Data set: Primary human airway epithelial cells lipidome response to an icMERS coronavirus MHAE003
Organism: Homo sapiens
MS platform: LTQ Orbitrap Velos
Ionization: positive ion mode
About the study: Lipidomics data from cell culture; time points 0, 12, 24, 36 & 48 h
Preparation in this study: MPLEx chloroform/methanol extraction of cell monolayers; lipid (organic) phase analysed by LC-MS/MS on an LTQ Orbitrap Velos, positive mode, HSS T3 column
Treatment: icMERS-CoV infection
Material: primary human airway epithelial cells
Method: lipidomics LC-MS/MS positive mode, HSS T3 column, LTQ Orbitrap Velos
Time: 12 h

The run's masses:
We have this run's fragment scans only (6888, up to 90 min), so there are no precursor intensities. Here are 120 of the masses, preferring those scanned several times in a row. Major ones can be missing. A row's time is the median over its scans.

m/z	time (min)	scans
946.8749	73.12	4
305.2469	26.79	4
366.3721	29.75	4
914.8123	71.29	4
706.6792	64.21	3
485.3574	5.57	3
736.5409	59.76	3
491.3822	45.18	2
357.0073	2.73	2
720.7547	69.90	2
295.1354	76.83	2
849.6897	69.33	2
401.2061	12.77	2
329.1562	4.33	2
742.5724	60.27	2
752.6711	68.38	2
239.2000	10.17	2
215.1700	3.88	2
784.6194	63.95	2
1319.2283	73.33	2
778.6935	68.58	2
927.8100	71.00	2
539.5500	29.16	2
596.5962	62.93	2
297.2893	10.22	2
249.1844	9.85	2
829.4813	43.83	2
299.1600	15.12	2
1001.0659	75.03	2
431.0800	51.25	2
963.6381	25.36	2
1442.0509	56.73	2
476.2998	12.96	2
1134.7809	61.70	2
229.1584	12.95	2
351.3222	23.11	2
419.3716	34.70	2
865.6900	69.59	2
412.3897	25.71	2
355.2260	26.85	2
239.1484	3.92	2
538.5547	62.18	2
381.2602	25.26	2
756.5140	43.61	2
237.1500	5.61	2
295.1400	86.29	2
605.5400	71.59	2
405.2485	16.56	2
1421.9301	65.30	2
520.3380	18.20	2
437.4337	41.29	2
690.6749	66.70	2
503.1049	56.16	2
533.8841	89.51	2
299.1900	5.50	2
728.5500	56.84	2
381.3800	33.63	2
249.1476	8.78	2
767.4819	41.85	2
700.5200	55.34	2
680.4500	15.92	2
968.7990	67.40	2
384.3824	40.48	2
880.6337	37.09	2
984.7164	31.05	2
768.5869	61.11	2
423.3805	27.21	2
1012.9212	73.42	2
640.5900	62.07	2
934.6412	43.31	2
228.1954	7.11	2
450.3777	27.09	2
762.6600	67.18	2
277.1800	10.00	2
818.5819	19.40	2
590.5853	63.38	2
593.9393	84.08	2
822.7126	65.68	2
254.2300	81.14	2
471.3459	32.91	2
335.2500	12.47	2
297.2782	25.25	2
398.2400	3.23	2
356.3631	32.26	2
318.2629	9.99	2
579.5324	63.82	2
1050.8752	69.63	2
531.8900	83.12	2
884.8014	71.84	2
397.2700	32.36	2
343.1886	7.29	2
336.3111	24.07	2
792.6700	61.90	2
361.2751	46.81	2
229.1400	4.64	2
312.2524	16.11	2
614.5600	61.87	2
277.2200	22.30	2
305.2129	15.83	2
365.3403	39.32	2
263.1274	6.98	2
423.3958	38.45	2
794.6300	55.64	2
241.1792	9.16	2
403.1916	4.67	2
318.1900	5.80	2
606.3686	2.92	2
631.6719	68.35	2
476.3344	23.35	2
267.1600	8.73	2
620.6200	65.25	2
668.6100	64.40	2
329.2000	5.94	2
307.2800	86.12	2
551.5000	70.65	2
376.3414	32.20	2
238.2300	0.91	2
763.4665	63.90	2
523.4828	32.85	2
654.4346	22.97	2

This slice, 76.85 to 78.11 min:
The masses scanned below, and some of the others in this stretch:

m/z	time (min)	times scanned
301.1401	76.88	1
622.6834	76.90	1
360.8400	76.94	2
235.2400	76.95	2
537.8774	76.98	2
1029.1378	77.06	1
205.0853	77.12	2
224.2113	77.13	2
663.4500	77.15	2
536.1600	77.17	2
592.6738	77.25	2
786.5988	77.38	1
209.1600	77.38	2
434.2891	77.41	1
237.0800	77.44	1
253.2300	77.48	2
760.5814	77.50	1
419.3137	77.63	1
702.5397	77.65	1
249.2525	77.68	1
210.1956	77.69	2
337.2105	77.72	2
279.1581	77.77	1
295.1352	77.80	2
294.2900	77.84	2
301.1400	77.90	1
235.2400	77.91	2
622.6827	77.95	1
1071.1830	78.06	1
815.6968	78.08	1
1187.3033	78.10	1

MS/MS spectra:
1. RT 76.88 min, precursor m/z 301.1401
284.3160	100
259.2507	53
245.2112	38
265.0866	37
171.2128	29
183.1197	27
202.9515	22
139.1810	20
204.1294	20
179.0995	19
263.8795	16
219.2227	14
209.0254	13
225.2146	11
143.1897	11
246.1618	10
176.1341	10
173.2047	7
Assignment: Tentative composition C16H22NaO4+. This scan alone may not settle the call. Some main peaks are unassigned, so the spectrum may be mixed.

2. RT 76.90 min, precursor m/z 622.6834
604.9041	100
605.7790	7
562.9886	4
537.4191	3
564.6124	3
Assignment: Tentative composition C42H88NO+.

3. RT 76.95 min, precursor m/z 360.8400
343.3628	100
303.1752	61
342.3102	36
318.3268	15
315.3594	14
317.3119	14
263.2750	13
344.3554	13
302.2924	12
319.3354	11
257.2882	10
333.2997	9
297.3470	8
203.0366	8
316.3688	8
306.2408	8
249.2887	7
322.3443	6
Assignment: Reads as inorganic or metal-containing ion. This scan alone may not settle the call.

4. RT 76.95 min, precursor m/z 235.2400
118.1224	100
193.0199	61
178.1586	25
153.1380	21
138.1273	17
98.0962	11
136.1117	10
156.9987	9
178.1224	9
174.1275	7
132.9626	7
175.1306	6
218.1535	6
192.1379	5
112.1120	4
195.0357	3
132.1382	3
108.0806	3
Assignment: The ion at 118.1224 would be the monomer if this is a proton-bound dimer.

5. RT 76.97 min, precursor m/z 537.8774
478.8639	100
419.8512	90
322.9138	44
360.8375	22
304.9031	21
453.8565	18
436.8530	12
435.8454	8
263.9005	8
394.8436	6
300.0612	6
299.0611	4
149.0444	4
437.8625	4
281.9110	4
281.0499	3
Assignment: Reads as inorganic or metal-containing ion.

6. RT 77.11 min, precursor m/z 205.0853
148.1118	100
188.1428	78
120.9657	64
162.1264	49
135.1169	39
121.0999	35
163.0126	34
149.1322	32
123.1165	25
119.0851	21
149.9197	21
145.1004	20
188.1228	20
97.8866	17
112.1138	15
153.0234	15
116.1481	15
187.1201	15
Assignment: Tentative composition C12H13O3+. This scan alone may not settle the call.

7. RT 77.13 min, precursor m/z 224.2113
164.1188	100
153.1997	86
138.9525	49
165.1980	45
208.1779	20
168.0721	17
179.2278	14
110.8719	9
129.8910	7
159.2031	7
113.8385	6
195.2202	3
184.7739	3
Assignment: Ion formula C13H26N3+; adduct and structure open. This scan alone may not settle the call. Some main peaks are unassigned, so the spectrum may be mixed.

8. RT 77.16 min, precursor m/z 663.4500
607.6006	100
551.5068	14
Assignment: Ion formula C42H64O4P+; adduct and structure open. This scan alone may not settle the call. Some main peaks are unassigned, so the spectrum may be mixed.

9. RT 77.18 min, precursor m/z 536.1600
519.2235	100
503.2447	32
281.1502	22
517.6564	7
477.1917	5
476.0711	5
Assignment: Reads as siloxane background ion. This scan alone may not settle the call.

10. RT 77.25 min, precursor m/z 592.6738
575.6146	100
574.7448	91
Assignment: Tentative composition C41H86N+. This scan alone may not settle the call.

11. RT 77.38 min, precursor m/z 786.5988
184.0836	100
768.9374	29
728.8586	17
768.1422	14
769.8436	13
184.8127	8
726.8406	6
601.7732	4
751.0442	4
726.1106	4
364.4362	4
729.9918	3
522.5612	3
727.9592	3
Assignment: Tentative composition C44H85NO8P+. Some main peaks are unassigned, so the spectrum may be mixed.

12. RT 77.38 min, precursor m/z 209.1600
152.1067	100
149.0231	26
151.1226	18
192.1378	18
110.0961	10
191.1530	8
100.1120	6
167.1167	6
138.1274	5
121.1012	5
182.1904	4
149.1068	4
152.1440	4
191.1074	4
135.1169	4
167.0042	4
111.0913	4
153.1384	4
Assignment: Not annotated.

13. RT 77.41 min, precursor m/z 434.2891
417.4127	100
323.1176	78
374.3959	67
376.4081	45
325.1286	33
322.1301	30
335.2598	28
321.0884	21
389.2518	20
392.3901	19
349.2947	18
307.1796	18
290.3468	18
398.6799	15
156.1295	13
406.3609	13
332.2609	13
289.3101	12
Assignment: Tentative composition C25H40NO5+. Some main peaks are unassigned, so the spectrum may be mixed.

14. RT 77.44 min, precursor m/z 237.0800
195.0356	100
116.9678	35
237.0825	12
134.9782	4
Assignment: Reads as inorganic or metal-containing ion.

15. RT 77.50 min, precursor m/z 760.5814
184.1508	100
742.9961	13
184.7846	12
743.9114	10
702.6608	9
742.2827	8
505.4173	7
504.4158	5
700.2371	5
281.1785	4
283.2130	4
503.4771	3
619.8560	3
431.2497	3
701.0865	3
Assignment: Tentative composition C42H83NO8P+. This scan alone may not settle the call. Some main peaks are unassigned, so the spectrum may be mixed.

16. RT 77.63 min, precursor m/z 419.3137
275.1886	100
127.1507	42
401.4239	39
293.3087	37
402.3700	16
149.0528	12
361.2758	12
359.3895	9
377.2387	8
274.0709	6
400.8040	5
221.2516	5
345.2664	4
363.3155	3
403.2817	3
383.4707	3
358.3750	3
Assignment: Tentative composition C26H43O4+. This scan alone may not settle the call. Some main peaks are unassigned, so the spectrum may be mixed.

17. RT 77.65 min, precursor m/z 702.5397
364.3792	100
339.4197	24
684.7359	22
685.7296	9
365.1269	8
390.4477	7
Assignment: Ion formula C39H77NO7P+; adduct and structure open. This scan alone may not settle the call. Some main peaks are unassigned, so the spectrum may be mixed.

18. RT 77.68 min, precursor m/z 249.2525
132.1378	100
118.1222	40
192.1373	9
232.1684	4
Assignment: By mass alone: 132.1378 C7H18NO+, 118.1222 C6H16NO+.

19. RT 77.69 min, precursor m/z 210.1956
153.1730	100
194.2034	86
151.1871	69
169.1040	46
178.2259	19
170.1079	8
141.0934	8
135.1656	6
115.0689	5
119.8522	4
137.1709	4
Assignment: Ion formula C12H24N3+; adduct and structure open. This scan alone may not settle the call. Some main peaks are unassigned, so the spectrum may be mixed.

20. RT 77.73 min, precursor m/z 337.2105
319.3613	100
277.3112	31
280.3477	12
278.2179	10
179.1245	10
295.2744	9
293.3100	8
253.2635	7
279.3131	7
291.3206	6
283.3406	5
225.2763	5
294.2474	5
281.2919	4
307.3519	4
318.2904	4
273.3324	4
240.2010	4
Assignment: Tentative composition C18H29N2O4+. This scan alone may not settle the call. Some main peaks are unassigned, so the spectrum may be mixed.

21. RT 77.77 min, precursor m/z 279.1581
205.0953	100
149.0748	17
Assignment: Tentative composition C16H23O4+. This scan alone may not settle the call. Some main peaks are unassigned, so the spectrum may be mixed.

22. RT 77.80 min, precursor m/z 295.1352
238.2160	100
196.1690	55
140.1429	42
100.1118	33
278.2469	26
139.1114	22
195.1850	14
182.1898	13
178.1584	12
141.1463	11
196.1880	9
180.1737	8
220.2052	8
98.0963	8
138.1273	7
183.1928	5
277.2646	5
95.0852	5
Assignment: Not annotated.

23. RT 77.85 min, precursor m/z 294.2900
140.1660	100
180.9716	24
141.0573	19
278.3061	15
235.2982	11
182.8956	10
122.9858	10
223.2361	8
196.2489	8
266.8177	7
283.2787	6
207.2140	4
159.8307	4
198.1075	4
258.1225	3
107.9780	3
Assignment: Ion formula C18H36N3+; adduct and structure open. This scan alone may not settle the call. Some main peaks are unassigned, so the spectrum may be mixed.

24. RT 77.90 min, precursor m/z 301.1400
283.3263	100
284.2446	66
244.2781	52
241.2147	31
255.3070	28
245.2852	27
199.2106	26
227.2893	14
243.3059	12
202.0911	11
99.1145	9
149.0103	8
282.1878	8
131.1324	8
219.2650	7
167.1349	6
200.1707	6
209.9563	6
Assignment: Tentative composition C16H22NaO4+. Another ion of the same compound would help confirm this.

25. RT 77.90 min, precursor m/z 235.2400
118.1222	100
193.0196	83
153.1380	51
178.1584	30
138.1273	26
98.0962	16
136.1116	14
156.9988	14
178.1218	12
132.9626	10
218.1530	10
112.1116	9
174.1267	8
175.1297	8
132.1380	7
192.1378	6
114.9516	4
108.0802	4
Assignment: The ion at 118.1222 would be the monomer if this is a proton-bound dimer.

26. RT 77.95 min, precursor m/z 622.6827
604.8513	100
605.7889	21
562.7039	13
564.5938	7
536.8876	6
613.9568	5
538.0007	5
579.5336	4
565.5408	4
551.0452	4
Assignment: Tentative composition C42H88NO+. This scan alone may not settle the call.

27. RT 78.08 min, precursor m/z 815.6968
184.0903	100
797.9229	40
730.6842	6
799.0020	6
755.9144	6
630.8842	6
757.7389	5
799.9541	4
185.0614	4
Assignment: Tentative composition C47H96N2O6P+.

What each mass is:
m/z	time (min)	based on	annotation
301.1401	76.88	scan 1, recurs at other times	tentatively C16H22NaO4+ (the spectrum may be mixed) (perhaps background, or a peak's tail)
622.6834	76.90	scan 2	tentatively C42H88NO+
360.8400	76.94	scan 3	probably an inorganic or metal-containing ion
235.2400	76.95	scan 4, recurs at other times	unlabelled (perhaps background, or a peak's tail)
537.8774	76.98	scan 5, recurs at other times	probably an inorganic or metal-containing ion (perhaps background, or a peak's tail)
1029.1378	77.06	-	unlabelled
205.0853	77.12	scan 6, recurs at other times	tentatively C12H13O3+ (perhaps background, or a peak's tail)
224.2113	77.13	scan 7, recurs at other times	probably C13H26N3+ (the spectrum may be mixed) (perhaps background, or a peak's tail)
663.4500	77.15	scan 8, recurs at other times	probably C42H64O4P+ (the spectrum may be mixed) (perhaps background, or a peak's tail)
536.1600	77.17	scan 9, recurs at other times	probably a siloxane background ion (perhaps background, or a peak's tail)
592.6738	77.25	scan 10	tentatively C41H86N+
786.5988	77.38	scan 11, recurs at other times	tentatively C44H85NO8P+ (the spectrum may be mixed) (perhaps background, or a peak's tail)
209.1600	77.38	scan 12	unlabelled
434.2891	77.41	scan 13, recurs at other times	tentatively C25H40NO5+ (the spectrum may be mixed) (perhaps background, or a peak's tail)
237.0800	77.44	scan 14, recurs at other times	probably an inorganic or metal-containing ion (perhaps background, or a peak's tail)
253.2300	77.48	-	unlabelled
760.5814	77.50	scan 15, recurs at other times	tentatively C42H83NO8P+ (the spectrum may be mixed) (perhaps background, or a peak's tail)
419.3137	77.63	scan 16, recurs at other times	tentatively C26H43O4+ (the spectrum may be mixed) (perhaps background, or a peak's tail)
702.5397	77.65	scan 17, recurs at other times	probably C39H77NO7P+ (the spectrum may be mixed) (perhaps background, or a peak's tail)
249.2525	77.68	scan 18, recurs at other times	unlabelled (perhaps background, or a peak's tail)
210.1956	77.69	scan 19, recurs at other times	probably C12H24N3+ (the spectrum may be mixed) (perhaps background, or a peak's tail)
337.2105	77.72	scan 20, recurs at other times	tentatively C18H29N2O4+ (the spectrum may be mixed) (perhaps background, or a peak's tail)
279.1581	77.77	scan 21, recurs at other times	tentatively C16H23O4+ (the spectrum may be mixed) (perhaps background, or a peak's tail)
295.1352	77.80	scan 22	unlabelled
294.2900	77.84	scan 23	probably C18H36N3+ (the spectrum may be mixed)
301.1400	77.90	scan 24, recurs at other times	tentatively C16H22NaO4+ (perhaps background, or a peak's tail)
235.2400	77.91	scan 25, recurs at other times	unlabelled (perhaps background, or a peak's tail)
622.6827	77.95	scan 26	tentatively C42H88NO+
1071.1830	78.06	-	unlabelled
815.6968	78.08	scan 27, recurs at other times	tentatively C47H96N2O6P+ (perhaps background, or a peak's tail)
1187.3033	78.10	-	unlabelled